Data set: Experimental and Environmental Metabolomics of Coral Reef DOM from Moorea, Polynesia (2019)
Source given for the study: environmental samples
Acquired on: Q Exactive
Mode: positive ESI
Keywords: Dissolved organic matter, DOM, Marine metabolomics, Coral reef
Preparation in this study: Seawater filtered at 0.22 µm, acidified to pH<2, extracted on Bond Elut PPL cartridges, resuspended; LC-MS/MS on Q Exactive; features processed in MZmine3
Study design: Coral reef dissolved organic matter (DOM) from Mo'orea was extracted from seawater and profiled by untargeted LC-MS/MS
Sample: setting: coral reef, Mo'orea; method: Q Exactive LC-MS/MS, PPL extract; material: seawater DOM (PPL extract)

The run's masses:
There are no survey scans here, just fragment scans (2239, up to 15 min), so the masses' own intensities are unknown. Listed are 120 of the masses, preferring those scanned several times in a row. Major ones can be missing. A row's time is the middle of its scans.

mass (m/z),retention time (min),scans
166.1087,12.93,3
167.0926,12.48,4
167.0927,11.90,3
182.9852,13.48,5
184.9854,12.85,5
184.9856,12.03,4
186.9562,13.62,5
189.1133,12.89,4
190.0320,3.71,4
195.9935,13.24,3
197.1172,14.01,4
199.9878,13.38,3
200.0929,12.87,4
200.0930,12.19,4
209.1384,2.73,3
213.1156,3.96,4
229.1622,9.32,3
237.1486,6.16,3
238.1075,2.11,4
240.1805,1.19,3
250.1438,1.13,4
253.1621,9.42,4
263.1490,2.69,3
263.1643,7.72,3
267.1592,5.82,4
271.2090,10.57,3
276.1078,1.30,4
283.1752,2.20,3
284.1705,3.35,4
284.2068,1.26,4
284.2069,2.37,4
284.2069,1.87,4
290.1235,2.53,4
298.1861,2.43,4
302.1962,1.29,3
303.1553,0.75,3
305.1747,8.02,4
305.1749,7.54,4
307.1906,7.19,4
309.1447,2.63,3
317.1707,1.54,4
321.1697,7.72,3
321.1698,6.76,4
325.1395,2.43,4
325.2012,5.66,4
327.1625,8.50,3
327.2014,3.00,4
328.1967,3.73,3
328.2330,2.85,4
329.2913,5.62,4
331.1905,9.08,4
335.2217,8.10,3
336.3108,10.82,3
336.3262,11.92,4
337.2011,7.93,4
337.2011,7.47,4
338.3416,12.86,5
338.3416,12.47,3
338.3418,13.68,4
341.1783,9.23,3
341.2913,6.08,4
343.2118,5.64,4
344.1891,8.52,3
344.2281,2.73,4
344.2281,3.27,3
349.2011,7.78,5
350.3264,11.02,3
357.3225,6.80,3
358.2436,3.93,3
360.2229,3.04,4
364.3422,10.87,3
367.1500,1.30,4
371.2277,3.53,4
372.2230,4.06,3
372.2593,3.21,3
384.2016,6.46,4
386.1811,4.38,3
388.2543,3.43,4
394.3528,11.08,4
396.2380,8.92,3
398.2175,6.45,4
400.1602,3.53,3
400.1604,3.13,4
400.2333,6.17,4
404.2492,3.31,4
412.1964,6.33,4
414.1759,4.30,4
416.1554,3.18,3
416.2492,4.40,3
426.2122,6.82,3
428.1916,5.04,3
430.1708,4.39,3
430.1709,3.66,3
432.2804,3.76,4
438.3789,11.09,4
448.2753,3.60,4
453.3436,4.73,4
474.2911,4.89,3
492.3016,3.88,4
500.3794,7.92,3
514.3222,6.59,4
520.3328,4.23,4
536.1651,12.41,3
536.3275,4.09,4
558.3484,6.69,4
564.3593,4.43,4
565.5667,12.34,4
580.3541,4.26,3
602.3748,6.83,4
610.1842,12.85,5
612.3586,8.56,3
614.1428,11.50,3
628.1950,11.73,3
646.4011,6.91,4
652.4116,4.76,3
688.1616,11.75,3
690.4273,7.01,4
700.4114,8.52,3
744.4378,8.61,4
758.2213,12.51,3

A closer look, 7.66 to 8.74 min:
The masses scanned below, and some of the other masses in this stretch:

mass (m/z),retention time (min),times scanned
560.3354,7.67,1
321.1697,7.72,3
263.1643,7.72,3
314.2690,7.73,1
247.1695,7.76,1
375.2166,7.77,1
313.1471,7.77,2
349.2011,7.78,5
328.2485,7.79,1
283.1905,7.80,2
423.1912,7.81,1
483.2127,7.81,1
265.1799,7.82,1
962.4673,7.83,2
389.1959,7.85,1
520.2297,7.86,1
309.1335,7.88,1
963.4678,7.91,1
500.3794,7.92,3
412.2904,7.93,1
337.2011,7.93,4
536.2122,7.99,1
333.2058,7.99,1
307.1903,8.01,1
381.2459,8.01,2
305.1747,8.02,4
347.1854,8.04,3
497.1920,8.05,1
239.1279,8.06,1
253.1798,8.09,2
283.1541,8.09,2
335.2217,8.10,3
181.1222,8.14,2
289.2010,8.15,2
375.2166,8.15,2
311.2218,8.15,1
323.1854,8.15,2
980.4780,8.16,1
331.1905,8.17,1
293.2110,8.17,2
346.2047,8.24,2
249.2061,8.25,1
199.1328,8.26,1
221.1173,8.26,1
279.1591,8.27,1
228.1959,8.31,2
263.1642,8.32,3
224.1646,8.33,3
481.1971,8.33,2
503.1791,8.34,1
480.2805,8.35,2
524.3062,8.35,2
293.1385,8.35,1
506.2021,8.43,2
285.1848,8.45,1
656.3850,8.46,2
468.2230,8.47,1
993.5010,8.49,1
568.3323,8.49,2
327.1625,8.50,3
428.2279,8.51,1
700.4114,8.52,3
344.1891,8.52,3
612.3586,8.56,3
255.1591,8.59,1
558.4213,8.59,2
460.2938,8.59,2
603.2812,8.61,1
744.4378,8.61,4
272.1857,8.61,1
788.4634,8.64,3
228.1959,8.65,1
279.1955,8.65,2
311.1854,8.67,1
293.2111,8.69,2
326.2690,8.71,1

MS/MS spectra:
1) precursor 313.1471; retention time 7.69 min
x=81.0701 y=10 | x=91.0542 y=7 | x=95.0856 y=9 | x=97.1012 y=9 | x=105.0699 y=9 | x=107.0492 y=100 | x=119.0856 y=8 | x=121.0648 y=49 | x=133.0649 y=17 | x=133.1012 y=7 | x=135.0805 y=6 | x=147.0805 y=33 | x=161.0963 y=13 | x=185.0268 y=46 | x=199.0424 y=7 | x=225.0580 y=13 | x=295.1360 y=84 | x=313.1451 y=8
Ion formula C16H25O4S+; adduct and structure open.
Peak formulas, by exact mass: 313.1451: C16H25O4S+ (precursor); 295.1360: C16H23O3S+ (loss of H2O); 225.0580: C11H13O3S+ (loss of C5H12O); 199.0424: C9H11O3S+; 185.0268: C8H9O3S+; 161.0963: C11H13O+; 147.0805: C10H11O+; 135.0805: C9H11O+; 133.1012: C10H13+; 133.0649: C9H9O+; 121.0648: C8H9O+; 119.0856: C9H11+; 107.0492: C7H7O+; 105.0699: C8H9+; 97.1012: C7H13+; 95.0856: C7H11+; 91.0542: C7H7+; 81.0701: C6H9+

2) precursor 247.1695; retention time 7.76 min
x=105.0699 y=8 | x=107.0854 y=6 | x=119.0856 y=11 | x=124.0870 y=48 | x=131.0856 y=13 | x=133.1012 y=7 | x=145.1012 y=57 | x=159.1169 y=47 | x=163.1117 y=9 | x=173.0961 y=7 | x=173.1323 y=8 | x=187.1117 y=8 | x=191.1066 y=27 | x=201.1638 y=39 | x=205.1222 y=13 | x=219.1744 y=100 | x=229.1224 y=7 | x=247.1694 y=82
Ion formula C16H23O2+; adduct and structure open.
Peak formulas, by exact mass: 247.1694: C16H23O2+ (precursor); 219.1744: C15H23O+ (loss of CO); 205.1222: C13H17O2+ (loss of C3H6); 201.1638: C15H21+ (loss of CH2O2); 191.1066: C12H15O2+ (loss of C4H8); 187.1117: C13H15O+ (loss of C3H8O); 173.1323: C13H17+ (loss of C3H6O2); 173.0961: C12H13O+ (loss of C4H10O); 163.1117: C11H15O+ (loss of C5H8O); 159.1169: C12H15+ (loss of C4H8O2); 145.1012: C11H13+; 133.1012: C10H13+; 131.0856: C10H11+; 119.0856: C9H11+; 107.0854: C8H11+; 105.0699: C8H9+

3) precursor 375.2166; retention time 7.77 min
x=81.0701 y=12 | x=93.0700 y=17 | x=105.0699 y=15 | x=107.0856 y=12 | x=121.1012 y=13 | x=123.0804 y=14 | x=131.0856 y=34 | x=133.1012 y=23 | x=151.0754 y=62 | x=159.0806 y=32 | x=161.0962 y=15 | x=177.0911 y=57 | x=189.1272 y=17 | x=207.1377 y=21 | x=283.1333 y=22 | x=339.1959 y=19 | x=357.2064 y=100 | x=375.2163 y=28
Ion formula C22H31O5+; adduct and structure open.
Peak formulas, by exact mass: 375.2163: C22H31O5+ (precursor); 357.2064: C22H29O4+ (loss of H2O); 339.1959: C22H27O3+ (loss of 2 H2O); 207.1377: C13H19O2+; 189.1272: C13H17O+; 177.0911: C11H13O2+; 161.0962: C11H13O+; 159.0806: C11H11O+; 151.0754: C9H11O2+; 133.1012: C10H13+; 131.0856: C10H11+; 123.0804: C8H11O+; 121.1012: C9H13+; 107.0856: C8H11+; 105.0699: C8H9+; 93.0700: C7H9+; 81.0701: C6H9+

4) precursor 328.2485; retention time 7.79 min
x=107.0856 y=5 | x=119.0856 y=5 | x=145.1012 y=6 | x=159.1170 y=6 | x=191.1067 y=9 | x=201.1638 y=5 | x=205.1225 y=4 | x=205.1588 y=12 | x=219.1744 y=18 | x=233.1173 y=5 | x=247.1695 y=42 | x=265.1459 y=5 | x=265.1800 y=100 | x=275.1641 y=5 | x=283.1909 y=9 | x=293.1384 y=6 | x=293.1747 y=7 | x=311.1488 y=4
Ion C18H34NO4+, likely [M+NH4]+ of C18H30O4; structure open.
Peak formulas, by exact mass: 283.1909: C16H27O4+ (loss of C2H7N); 265.1800: C16H25O3+; 247.1695: C16H23O2+; 219.1744: C15H23O+; 201.1638: C15H21+; 159.1170: C12H15+; 145.1012: C11H13+; 119.0856: C9H11+; 107.0856: C8H11+

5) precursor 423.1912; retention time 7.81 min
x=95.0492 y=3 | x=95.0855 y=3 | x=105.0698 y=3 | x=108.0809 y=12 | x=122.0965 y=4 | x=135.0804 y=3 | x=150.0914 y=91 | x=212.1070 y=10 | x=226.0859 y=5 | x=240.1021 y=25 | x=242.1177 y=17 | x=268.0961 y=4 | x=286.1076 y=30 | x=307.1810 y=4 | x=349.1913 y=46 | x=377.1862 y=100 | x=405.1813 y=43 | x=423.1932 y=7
Ion C24H27N2O5+, likely [M+H]+ of C24H26N2O5; structure open.
Peak formulas, by exact mass: 423.1932: C24H27N2O5+ (precursor); 405.1813: C24H25N2O4+ (loss of H2O); 377.1862: C23H25N2O3+ (loss of CH2O2); 349.1913: C22H25N2O2+ (loss of C2H2O3); 307.1810: C20H23N2O+; 286.1076: C16H16NO4+; 242.1177: C15H16NO2+; 240.1021: C15H14NO2+; 226.0859: C14H12NO2+; 212.1070: C14H14NO+; 150.0914: C9H12NO+; 108.0809: C7H10N+

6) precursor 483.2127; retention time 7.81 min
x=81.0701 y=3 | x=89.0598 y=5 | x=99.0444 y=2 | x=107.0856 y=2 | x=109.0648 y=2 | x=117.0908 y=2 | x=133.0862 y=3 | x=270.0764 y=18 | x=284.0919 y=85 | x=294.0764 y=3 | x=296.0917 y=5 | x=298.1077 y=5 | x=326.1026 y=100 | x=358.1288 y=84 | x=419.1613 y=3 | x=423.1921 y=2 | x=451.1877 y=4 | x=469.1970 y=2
Ion formula C26H31N2O7+; adduct and structure open.
Peak formulas, by exact mass: 451.1877: C25H27N2O6+ (loss of CH4O); 358.1288: C19H20NO6+; 326.1026: C18H16NO5+; 298.1077: C17H16NO4+; 296.0917: C17H14NO4+; 284.0919: C16H14NO4+; 270.0764: C15H12NO4+

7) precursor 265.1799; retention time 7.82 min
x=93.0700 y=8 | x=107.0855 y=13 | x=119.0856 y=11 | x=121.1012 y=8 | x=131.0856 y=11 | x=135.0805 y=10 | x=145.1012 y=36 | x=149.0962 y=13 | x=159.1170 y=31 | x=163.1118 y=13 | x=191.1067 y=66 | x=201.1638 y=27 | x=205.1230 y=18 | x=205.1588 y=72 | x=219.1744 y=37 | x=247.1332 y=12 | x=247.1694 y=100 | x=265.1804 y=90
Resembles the [M+H]+ spectrum of parthenolide (C=C1C(=O)OC2C1CCC(C)=CCCC1(C)OC21, m/z 249.1485); the precursor differs by +CH4. Ion C16H25O3+, neutral C16H24O3. The link is tentative.
Peak formulas, by exact mass: 265.1804: C16H25O3+ (precursor); 247.1694: C16H23O2+ (loss of H2O); 219.1744: C15H23O+ (loss of CH2O2); 205.1588: C14H21O+ (loss of C2H4O2); 205.1230: C13H17O2+ (loss of C3H8O); 201.1638: C15H21+ (loss of CH2O2 + H2O); 191.1067: C12H15O2+ (loss of C4H10O); 163.1118: C11H15O+; 159.1170: C12H15+; 149.0962: C10H13O+; 145.1012: C11H13+; 131.0856: C10H11+; 121.1012: C9H13+; 119.0856: C9H11+; 107.0855: C8H11+; 93.0700: C7H9+

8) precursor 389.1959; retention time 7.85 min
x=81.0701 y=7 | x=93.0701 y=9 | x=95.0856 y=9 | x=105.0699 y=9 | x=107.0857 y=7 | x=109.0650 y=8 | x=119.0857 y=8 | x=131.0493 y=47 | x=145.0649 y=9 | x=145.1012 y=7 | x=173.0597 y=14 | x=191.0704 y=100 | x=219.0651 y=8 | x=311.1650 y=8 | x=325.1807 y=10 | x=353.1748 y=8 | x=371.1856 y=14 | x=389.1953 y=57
Ion formula C22H29O6+; adduct and structure open.
Peak formulas, by exact mass: 389.1953: C22H29O6+ (precursor); 371.1856: C22H27O5+ (loss of H2O); 353.1748: C22H25O4+ (loss of 2 H2O); 325.1807: C21H25O3+ (loss of CH2O2 + H2O); 311.1650: C20H23O3+ (loss of C2H6O3); 219.0651: C12H11O4+; 191.0704: C11H11O3+; 173.0597: C11H9O2+; 145.1012: C11H13+; 145.0649: C10H9O+; 131.0493: C9H7O+; 119.0857: C9H11+; 109.0650: C7H9O+; 107.0857: C8H11+; 105.0699: C8H9+; 95.0856: C7H11+; 93.0701: C7H9+; 81.0701: C6H9+

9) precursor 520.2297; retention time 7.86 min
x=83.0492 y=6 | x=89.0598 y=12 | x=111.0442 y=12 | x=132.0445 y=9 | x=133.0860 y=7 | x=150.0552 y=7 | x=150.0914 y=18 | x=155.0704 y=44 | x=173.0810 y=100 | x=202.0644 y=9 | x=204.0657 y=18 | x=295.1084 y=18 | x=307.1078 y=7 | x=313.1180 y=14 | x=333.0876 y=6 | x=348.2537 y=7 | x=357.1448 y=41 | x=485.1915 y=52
Ranked ion formulas (unconfirmed): C26H38N3O4S2+, score 0.25. Fragments with one fitting formula: 173.0810 C8H13O4+, 155.0704 C8H11O3+, 150.0914 C9H12NO+, 133.0860 C6H13O3+, 111.0442 C6H7O2+, 89.0598 C4H9O2+, 83.0492 C5H7O+.

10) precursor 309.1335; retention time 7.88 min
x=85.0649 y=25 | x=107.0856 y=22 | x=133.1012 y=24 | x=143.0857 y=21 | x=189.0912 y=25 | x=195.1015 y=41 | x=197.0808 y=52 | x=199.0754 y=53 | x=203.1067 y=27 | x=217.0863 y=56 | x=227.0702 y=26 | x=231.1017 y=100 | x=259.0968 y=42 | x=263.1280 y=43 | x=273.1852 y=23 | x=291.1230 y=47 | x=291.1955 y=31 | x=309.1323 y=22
Ion C16H21O6+, likely [M+H]+ of C16H20O6; structure open.
Peak formulas, by exact mass: 309.1323: C16H21O6+ (precursor); 291.1230: C16H19O5+ (loss of H2O); 263.1280: C15H19O4+ (loss of CH2O2); 259.0968: C15H15O4+; 231.1017: C14H15O3+ (loss of C2H6O3); 227.0702: C14H11O3+; 217.0863: C13H13O3+ (loss of C3H8O3); 203.1067: C13H15O2+; 199.0754: C13H11O2+; 197.0808: C10H13O4+; 195.1015: C11H15O3+; 189.0912: C12H13O2+; 143.0857: C11H11+; 133.1012: C10H13+; 107.0856: C8H11+; 85.0649: C5H9O+
Ranked candidates for C16H20O6 [M+H]+: COC1=C(OC)C(=O)C(CC=C(C)CCC(=O)O)=C(C)C1=O 10%; COC1=C(OC)C(=O)C(CCC2(C)CCC(=O)O2)=C(C)C1=O 7%; COCC12C(=O)C(OC)=CC(=O)C1CC=C(C)C2CC(=O)O 5%; other 78%

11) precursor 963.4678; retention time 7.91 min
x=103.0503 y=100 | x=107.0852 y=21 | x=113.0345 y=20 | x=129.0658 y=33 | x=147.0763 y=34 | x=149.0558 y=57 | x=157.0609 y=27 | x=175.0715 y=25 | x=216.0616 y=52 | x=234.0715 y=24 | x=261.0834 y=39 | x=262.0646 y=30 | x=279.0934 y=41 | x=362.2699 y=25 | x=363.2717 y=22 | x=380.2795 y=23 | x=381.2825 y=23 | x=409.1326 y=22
Fragments with one fitting formula: 157.0609 C6H9N2O3+, 147.0763 C5H11N2O3+, 129.0658 C5H9N2O2+, 113.0345 C4H5N2O2+, 107.0852 C8H11+, 103.0503 C3H7N2O2+.

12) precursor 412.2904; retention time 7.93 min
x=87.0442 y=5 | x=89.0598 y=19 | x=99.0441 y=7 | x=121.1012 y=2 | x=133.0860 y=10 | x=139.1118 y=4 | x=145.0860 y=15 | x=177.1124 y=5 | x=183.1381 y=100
Ion C19H42NO8+, likely [M+NH4]+ of C19H38O8; structure open.
Peak formulas, by exact mass: 183.1381: C11H19O2+; 177.1124: C8H17O4+; 145.0860: C7H13O3+; 139.1118: C9H15O+; 133.0860: C6H13O3+; 99.0441: C5H7O2+; 89.0598: C4H9O2+; 87.0442: C4H7O2+

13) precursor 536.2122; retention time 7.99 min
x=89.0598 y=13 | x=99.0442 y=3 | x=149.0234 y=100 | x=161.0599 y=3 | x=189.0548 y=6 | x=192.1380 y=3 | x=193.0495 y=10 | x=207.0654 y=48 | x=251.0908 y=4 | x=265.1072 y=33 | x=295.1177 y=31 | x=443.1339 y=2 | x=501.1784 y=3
Ion C26H34NO11+, likely [M+NH4]+ of C26H30O11; structure open.
Peak formulas, by exact mass: 295.1177: C15H19O6+; 265.1072: C14H17O5+; 251.0908: C13H15O5+; 207.0654: C11H11O4+; 193.0495: C10H9O4+; 189.0548: C11H9O3+; 149.0234: C8H5O3+; 89.0598: C4H9O2+

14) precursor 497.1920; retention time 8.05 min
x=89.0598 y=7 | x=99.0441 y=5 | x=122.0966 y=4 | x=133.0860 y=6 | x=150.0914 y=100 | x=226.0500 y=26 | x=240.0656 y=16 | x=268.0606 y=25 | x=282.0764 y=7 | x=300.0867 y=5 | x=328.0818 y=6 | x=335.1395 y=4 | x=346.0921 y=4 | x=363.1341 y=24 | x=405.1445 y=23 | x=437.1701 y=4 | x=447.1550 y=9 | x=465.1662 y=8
Ion C26H29N2O8+, likely [M+H]+ of C26H28N2O8; structure open.
Peak formulas, by exact mass: 465.1662: C25H25N2O7+ (loss of CH4O); 447.1550: C25H23N2O6+; 405.1445: C23H21N2O5+ (loss of C3H8O3); 363.1341: C21H19N2O4+; 346.0921: C17H16NO7+; 335.1395: C20H19N2O3+; 328.0818: C17H14NO6+; 300.0867: C16H14NO5+; 282.0764: C16H12NO4+; 268.0606: C15H10NO4+; 240.0656: C14H10NO3+; 226.0500: C13H8NO3+; 150.0914: C9H12NO+; 133.0860: C6H13O3+; 122.0966: C8H12N+; 99.0441: C5H7O2+; 89.0598: C4H9O2+

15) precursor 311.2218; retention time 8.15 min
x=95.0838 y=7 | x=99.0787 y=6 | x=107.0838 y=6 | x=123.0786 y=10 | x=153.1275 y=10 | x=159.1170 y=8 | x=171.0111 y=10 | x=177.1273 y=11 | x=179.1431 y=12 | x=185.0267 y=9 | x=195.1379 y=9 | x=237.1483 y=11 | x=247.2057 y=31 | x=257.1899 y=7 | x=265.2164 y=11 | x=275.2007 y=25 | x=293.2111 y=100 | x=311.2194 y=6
Ion formula C18H31O4+; adduct and structure open.
Peak formulas, by exact mass: 311.2194: C18H31O4+ (precursor); 293.2111: C18H29O3+ (loss of H2O); 275.2007: C18H27O2+ (loss of 2 H2O); 265.2164: C17H29O2+ (loss of CH2O2); 257.1899: C18H25O+ (loss of 3 H2O); 247.2057: C17H27O+ (loss of CH2O2 + H2O); 237.1483: C14H21O3+ (loss of C4H10O); 195.1379: C12H19O2+; 179.1431: C12H19O+; 177.1273: C12H17O+; 159.1170: C12H15+; 153.1275: C10H17O+

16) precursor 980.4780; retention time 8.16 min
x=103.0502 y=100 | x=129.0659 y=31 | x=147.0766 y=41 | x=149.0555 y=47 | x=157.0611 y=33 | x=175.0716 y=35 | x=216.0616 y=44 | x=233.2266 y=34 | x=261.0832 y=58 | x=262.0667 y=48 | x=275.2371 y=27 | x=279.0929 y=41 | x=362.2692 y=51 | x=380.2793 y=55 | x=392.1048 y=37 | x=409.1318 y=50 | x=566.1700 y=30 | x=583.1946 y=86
Fragments with one fitting formula: 157.0611 C6H9N2O3+, 147.0766 C5H11N2O3+, 129.0659 C5H9N2O2+, 103.0502 C3H7N2O2+.

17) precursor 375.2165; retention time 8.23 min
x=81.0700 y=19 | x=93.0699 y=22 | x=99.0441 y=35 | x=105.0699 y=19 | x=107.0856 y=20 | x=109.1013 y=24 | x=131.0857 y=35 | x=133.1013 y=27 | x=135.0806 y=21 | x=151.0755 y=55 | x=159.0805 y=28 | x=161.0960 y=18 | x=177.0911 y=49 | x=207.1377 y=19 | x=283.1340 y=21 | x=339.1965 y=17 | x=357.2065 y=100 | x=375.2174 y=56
Ion formula C22H31O5+; adduct and structure open.
Peak formulas, by exact mass: 375.2174: C22H31O5+ (precursor); 357.2065: C22H29O4+ (loss of H2O); 339.1965: C22H27O3+ (loss of 2 H2O); 207.1377: C13H19O2+; 177.0911: C11H13O2+; 161.0960: C11H13O+; 159.0805: C11H11O+; 151.0755: C9H11O2+; 135.0806: C9H11O+; 133.1013: C10H13+; 131.0857: C10H11+; 109.1013: C8H13+; 107.0856: C8H11+; 105.0699: C8H9+; 99.0441: C5H7O2+; 93.0699: C7H9+; 81.0700: C6H9+

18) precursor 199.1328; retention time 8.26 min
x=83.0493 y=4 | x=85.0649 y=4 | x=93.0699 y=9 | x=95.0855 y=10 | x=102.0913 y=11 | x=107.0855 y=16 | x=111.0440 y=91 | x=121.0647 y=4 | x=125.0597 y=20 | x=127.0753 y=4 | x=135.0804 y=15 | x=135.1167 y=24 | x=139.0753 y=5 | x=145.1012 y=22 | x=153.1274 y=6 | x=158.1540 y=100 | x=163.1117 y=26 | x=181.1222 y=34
Ion C11H19O3+, likely [M+H]+ of C11H18O3; structure open.
Peak formulas, by exact mass: 181.1222: C11H17O2+ (loss of H2O); 163.1117: C11H15O+ (loss of 2 H2O); 153.1274: C10H17O+ (loss of CH2O2); 145.1012: C11H13+ (loss of 3 H2O); 139.0753: C8H11O2+ (loss of C3H8O); 135.1167: C10H15+ (loss of CH2O2 + H2O); 135.0804: C9H11O+; 125.0597: C7H9O2+ (loss of C4H10O); 121.0647: C8H9O+; 111.0440: C6H7O2+ (loss of C5H12O); 107.0855: C8H11+ (loss of C3H8O3); 95.0855: C7H11+; 93.0699: C7H9+; 83.0493: C5H7O+

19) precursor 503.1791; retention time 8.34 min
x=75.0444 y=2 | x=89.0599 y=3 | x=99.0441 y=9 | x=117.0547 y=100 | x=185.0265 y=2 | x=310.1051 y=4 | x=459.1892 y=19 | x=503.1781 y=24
Ion C26H28N2NaO7+, likely [M+Na]+ of C26H28N2O7; structure open. This ion alone may not settle the call.
Peak formulas, by exact mass: 503.1781: C26H28N2NaO7+ (precursor); 459.1892: C25H28N2NaO5+ (loss of CO2); 117.0547: C5H9O3+; 99.0441: C5H7O2+

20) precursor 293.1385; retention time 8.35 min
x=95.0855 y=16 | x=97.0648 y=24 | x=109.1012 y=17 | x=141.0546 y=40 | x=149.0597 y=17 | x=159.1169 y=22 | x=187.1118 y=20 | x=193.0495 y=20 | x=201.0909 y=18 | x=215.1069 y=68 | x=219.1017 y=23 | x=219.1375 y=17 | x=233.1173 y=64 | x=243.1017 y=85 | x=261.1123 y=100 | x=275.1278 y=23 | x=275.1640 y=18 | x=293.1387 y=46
Ion formula C16H21O5+; adduct and structure open.
Peak formulas, by exact mass: 293.1387: C16H21O5+ (precursor); 275.1278: C16H19O4+ (loss of H2O); 261.1123: C15H17O4+ (loss of CH4O); 243.1017: C15H15O3+; 233.1173: C14H17O3+ (loss of C2H4O2); 219.1375: C14H19O2+ (loss of C2H2O3); 219.1017: C13H15O3+ (loss of C3H6O2); 215.1069: C14H15O2+ (loss of C2H6O3); 201.0909: C13H13O2+ (loss of C3H8O3); 193.0495: C10H9O4+; 187.1118: C13H15O+; 159.1169: C12H15+; 149.0597: C9H9O2+; 141.0546: C7H9O3+; 109.1012: C8H13+; 97.0648: C6H9O+; 95.0855: C7H11+

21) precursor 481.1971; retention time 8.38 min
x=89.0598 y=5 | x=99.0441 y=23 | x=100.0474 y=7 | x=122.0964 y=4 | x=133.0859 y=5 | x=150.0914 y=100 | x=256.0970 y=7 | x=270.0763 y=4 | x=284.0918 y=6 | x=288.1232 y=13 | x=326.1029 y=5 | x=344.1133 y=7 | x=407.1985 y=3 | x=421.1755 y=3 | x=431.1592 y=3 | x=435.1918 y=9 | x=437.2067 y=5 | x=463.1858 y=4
Appears at about the same time as scan 19, and together they fit one molecule, C26H28N2O7, as [M+Na]+ there and [M+H]+ here. So this ion is probably C26H29N2O7+.
Peak formulas, by exact mass: 463.1858: C26H27N2O6+ (loss of H2O); 437.2067: C25H29N2O5+ (loss of CO2); 435.1918: C25H27N2O5+ (loss of CH2O2); 344.1133: C18H18NO6+; 326.1029: C18H16NO5+; 288.1232: C16H18NO4+; 284.0918: C16H14NO4+; 270.0763: C15H12NO4+; 256.0970: C15H14NO3+; 150.0914: C9H12NO+; 99.0441: C5H7O2+

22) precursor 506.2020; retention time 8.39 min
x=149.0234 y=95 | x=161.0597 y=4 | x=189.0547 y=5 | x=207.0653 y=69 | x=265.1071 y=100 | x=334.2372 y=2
Ion C25H32NO10+, likely [M+NH4]+ of C25H28O10; structure open.
Peak formulas, by exact mass: 265.1071: C14H17O5+; 207.0653: C11H11O4+; 189.0547: C11H9O3+; 149.0234: C8H5O3+
Ranked candidates for C25H28O10 [M+NH4]+: CC(O)COC(=O)c1ccc(C(=O)OCC(C)OC(=O)c2ccc(C(=O)OCC(C)O)cc2)cc1 6%; CC(O)COC(=O)c1ccccc1C(=O)OCC(C)OC(=O)c1ccccc1C(=O)OCC(C)O (in silico) 4%; other 90%

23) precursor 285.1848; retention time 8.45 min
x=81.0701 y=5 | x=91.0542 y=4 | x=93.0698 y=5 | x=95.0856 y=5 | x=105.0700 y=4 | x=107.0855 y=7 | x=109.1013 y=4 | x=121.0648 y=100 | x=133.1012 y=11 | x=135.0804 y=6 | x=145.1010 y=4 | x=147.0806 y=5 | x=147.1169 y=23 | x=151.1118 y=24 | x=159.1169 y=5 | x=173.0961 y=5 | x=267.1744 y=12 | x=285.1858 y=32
[M+H]+, C19H24O2, CC12C=CC(=O)C=C1CCC1C2CCC2(C)C(=O)CCC12, Androsta-1,4-Dien-3,17-Dione [level 2]. (Steroids and steroid derivatives).
Peak formulas, by exact mass: 285.1858: C19H25O2+ (precursor); 267.1744: C19H23O+ (loss of H2O); 173.0961: C12H13O+; 159.1169: C12H15+; 151.1118: C10H15O+; 147.1169: C11H15+; 147.0806: C10H11O+; 145.1010: C11H13+; 135.0804: C9H11O+; 133.1012: C10H13+; 121.0648: C8H9O+; 109.1013: C8H13+; 107.0855: C8H11+; 105.0700: C8H9+; 95.0856: C7H11+; 93.0698: C7H9+; 91.0542: C7H7+; 81.0701: C6H9+

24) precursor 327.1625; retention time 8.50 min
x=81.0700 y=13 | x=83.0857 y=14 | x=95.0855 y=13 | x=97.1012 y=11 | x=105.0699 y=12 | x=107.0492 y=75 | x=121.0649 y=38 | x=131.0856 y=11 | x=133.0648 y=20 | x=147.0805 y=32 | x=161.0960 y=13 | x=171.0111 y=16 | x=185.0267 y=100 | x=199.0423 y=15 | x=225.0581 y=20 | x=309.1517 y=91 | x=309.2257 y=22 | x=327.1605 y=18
Tentative composition C17H27O4S+.
Peak formulas, by exact mass: 327.1605: C17H27O4S+ (precursor); 309.1517: C17H25O3S+ (loss of H2O); 225.0581: C11H13O3S+; 199.0423: C9H11O3S+; 185.0267: C8H9O3S+; 171.0111: C7H7O3S+; 161.0960: C11H13O+; 147.0805: C10H11O+; 133.0648: C9H9O+; 131.0856: C10H11+; 121.0649: C8H9O+; 107.0492: C7H7O+; 105.0699: C8H9+; 97.1012: C7H13+; 95.0855: C7H11+; 83.0857: C6H11+; 81.0700: C6H9+

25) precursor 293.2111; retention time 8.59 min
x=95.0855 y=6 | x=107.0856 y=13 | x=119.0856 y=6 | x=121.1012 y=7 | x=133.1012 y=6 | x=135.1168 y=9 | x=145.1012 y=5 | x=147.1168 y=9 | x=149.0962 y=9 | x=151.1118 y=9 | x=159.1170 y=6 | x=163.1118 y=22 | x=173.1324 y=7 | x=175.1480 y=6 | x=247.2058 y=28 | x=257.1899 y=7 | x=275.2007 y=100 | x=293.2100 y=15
Ion formula C18H29O3+; adduct and structure open.
Peak formulas, by exact mass: 293.2100: C18H29O3+ (precursor); 275.2007: C18H27O2+ (loss of H2O); 257.1899: C18H25O+ (loss of 2 H2O); 247.2058: C17H27O+ (loss of CH2O2); 175.1480: C13H19+; 173.1324: C13H17+; 163.1118: C11H15O+; 159.1170: C12H15+; 151.1118: C10H15O+; 149.0962: C10H13O+; 147.1168: C11H15+; 145.1012: C11H13+; 135.1168: C10H15+; 133.1012: C10H13+; 121.1012: C9H13+; 119.0856: C9H11+; 107.0856: C8H11+; 95.0855: C7H11+

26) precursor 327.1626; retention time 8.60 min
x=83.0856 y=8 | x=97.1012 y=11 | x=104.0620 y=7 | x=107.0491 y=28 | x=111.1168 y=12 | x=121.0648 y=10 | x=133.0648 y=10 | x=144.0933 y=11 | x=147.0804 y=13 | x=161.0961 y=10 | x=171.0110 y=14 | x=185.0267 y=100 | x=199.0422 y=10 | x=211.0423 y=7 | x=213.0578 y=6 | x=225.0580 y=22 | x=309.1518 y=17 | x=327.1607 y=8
Tentative composition C17H27O4S+.
Peak formulas, by exact mass: 327.1607: C17H27O4S+ (precursor); 309.1518: C17H25O3S+ (loss of H2O); 225.0580: C11H13O3S+; 213.0578: C10H13O3S+; 211.0423: C10H11O3S+; 199.0422: C9H11O3S+; 185.0267: C8H9O3S+; 171.0110: C7H7O3S+; 161.0961: C11H13O+; 147.0804: C10H11O+; 144.0933: C11H12+•; 133.0648: C9H9O+; 121.0648: C8H9O+; 111.1168: C8H15+; 107.0491: C7H7O+; 97.1012: C7H13+; 83.0856: C6H11+

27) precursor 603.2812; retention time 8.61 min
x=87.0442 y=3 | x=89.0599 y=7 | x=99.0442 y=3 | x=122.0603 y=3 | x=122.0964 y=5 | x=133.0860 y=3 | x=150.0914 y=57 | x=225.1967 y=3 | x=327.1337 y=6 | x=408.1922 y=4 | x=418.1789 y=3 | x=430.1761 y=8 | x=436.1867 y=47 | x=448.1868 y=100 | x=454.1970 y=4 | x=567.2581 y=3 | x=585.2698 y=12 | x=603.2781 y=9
Ion C33H39N4O7+, likely [M+H]+ of C33H38N4O7; structure open. Class: Tetrapyrroles and derivatives.
Peak formulas, by exact mass: 603.2781: C33H39N4O7+ (precursor); 585.2698: C33H37N4O6+ (loss of H2O); 454.1970: C24H28N3O6+; 448.1868: C25H26N3O5+; 436.1867: C24H26N3O5+; 430.1761: C25H24N3O4+; 327.1337: C18H19N2O4+; 150.0914: C9H12NO+; 122.0964: C8H12N+
Ranked candidates for C33H38N4O7 [M+H]+: CCc1c(Cc2[nH]c3c(c2C)C(=O)CC3=C2N=C(C=C3NC(=O)C(C(O)CO)=C3C)C(C)C2CCC(=O)O)[nH]c(C=O)c1C (in silico) 15%; other 85%

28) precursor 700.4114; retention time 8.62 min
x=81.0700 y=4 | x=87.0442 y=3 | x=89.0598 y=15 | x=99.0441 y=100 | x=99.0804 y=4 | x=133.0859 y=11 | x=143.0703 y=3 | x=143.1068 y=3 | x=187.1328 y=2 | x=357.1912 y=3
Ion C32H62NO15+, likely [M+NH4]+ of C32H58O15; structure open. Class: Carboxylic acids and derivatives.
Peak formulas, by exact mass: 133.0859: C6H13O3+; 99.0804: C6H11O+; 99.0441: C5H7O2+; 89.0598: C4H9O2+

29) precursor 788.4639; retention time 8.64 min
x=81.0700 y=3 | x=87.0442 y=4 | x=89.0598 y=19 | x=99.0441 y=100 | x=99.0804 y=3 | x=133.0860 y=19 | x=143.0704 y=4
Ion C36H70NO17+, likely [M+NH4]+ of C36H66O17; structure open.
Peak formulas, by exact mass: 143.0704: C7H11O3+; 133.0860: C6H13O3+; 99.0441: C5H7O2+; 89.0598: C4H9O2+

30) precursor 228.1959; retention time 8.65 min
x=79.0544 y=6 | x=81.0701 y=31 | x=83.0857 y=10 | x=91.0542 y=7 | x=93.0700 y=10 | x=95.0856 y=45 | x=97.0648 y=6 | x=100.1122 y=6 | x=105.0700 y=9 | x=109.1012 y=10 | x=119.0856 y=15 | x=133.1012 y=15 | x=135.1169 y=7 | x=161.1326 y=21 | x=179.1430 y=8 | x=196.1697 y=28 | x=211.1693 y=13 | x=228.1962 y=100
Ion C13H26NO2+, likely [M+H]+ of C13H25NO2; structure open.
Peak formulas, by exact mass: 228.1962: C13H26NO2+ (precursor); 211.1693: C13H23O2+ (loss of NH3); 196.1697: C12H22NO+ (loss of CH4O); 179.1430: C12H19O+; 161.1326: C12H17+; 135.1169: C10H15+; 133.1012: C10H13+; 119.0856: C9H11+; 109.1012: C8H13+; 105.0700: C8H9+; 100.1122: C6H14N+; 97.0648: C6H9O+; 95.0856: C7H11+; 93.0700: C7H9+; 91.0542: C7H7+; 83.0857: C6H11+; 81.0701: C6H9+; 79.0544: C6H7+

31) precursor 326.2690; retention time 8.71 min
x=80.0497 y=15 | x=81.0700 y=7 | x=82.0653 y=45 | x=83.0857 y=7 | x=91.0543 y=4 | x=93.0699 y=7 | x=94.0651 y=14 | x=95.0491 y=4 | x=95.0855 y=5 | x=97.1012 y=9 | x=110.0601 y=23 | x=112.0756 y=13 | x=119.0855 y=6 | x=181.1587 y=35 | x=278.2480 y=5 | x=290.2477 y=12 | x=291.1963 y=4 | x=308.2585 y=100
Ion formula C19H36NO3+; adduct and structure open.
Peak formulas, by exact mass: 308.2585: C19H34NO2+ (loss of H2O); 290.2477: C19H32NO+ (loss of 2 H2O); 278.2480: C18H32NO+ (loss of CH4O2); 181.1587: C12H21O+; 119.0855: C9H11+; 112.0756: C6H10NO+; 110.0601: C6H8NO+; 97.1012: C7H13+; 95.0855: C7H11+; 95.0491: C6H7O+; 94.0651: C6H8N+; 93.0699: C7H9+; 83.0857: C6H11+; 82.0653: C5H8N+; 81.0700: C6H9+; 80.0497: C5H6N+

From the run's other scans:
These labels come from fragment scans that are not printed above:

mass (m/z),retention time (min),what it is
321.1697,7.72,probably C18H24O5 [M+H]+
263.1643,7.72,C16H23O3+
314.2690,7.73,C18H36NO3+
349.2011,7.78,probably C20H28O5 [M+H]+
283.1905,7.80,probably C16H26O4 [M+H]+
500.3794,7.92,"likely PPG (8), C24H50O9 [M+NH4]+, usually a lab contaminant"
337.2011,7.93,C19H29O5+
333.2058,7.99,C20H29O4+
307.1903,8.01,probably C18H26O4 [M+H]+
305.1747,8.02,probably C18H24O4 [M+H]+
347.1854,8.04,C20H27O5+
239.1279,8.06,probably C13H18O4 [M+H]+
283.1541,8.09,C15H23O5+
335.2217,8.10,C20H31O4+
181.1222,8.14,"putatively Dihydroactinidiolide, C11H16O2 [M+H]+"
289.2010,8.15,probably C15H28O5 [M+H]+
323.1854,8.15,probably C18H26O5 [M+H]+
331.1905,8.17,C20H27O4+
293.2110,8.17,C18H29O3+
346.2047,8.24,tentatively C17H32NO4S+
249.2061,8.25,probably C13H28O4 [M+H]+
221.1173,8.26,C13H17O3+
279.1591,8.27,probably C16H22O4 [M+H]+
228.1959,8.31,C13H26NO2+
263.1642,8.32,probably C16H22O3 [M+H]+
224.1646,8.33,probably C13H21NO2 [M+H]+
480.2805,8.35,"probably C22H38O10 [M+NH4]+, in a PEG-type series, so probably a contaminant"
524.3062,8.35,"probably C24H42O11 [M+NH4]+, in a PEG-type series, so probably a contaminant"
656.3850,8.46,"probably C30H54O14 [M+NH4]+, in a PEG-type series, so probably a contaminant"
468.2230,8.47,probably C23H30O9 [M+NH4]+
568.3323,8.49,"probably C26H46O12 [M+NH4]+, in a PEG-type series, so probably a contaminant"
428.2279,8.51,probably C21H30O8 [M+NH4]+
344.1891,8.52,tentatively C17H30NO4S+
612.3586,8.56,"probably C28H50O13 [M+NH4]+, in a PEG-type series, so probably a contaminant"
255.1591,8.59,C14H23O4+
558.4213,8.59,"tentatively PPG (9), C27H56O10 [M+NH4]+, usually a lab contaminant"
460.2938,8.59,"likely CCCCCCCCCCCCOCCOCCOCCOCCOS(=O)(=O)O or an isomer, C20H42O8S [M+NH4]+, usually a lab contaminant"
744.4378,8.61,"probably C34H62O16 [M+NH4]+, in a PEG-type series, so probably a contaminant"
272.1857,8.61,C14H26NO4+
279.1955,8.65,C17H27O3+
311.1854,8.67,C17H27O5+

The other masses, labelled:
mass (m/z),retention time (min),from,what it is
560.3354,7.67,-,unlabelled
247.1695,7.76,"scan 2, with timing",probably [M+H-2H2O]+ of the molecule that gives 283.1905 (C16H26O4)
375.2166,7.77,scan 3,C22H31O5+
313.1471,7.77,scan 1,C16H25O4S+
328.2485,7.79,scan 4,probably C18H30O4 [M+NH4]+
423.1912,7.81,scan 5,probably C24H26N2O5 [M+H]+
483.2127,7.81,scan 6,C26H31N2O7+
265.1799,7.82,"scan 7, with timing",probably [M+H-H2O]+ of the molecule that gives 283.1905 (C16H26O4)
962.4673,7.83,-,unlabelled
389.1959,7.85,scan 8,C22H29O6+
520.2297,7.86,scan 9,unlabelled
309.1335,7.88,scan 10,probably C16H20O6 [M+H]+
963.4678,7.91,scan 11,unlabelled
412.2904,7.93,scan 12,probably C19H38O8 [M+NH4]+
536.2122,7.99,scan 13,probably C26H30O11 [M+NH4]+
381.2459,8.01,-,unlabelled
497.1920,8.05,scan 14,probably C26H28N2O8 [M+H]+
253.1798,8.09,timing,probably [M+H-2H2O]+ of the molecule that gives 289.2010 (C15H28O5)
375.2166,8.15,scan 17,C22H31O5+
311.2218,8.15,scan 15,C18H31O4+
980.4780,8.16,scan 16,unlabelled
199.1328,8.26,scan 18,probably C11H18O3 [M+H]+
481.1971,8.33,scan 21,probably C26H28N2O7 [M+H]+
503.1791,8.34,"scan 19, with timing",probably [M+Na]+ of the molecule that gives 481.1971 (C26H28N2O7)
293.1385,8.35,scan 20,C16H21O5+
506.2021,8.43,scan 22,probably C25H28O10 [M+NH4]+
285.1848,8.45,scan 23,"putatively Androsta-1,4-Dien-3,17-Dione, C19H24O2 [M+H]+"
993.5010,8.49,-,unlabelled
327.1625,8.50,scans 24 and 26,tentatively C17H27O4S+
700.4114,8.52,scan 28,"probably C32H58O15 [M+NH4]+, in a PEG-type series, so probably a contaminant"
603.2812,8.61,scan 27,probably C33H38N4O7 [M+H]+
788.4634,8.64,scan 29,"probably C36H66O17 [M+NH4]+, in a PEG-type series, so probably a contaminant"
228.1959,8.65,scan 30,probably C13H25NO2 [M+H]+
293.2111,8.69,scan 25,C18H29O3+
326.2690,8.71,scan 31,C19H36NO3+

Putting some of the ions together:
- At 7.80 min, 3 masses probably come from one molecule, C16H26O4: 283.1905 [M+H]+, 265.1799 [M+H-H2O]+ and 247.1695 [M+H-2H2O]+.
- At 8.15 min, 2 masses probably come from one molecule, C15H28O5: 289.2010 [M+H]+ and 253.1798 [M+H-2H2O]+.
- At 8.33 min, 2 masses probably come from one molecule, C26H28N2O7: 481.1971 [M+H]+ and 503.1791 [M+Na]+.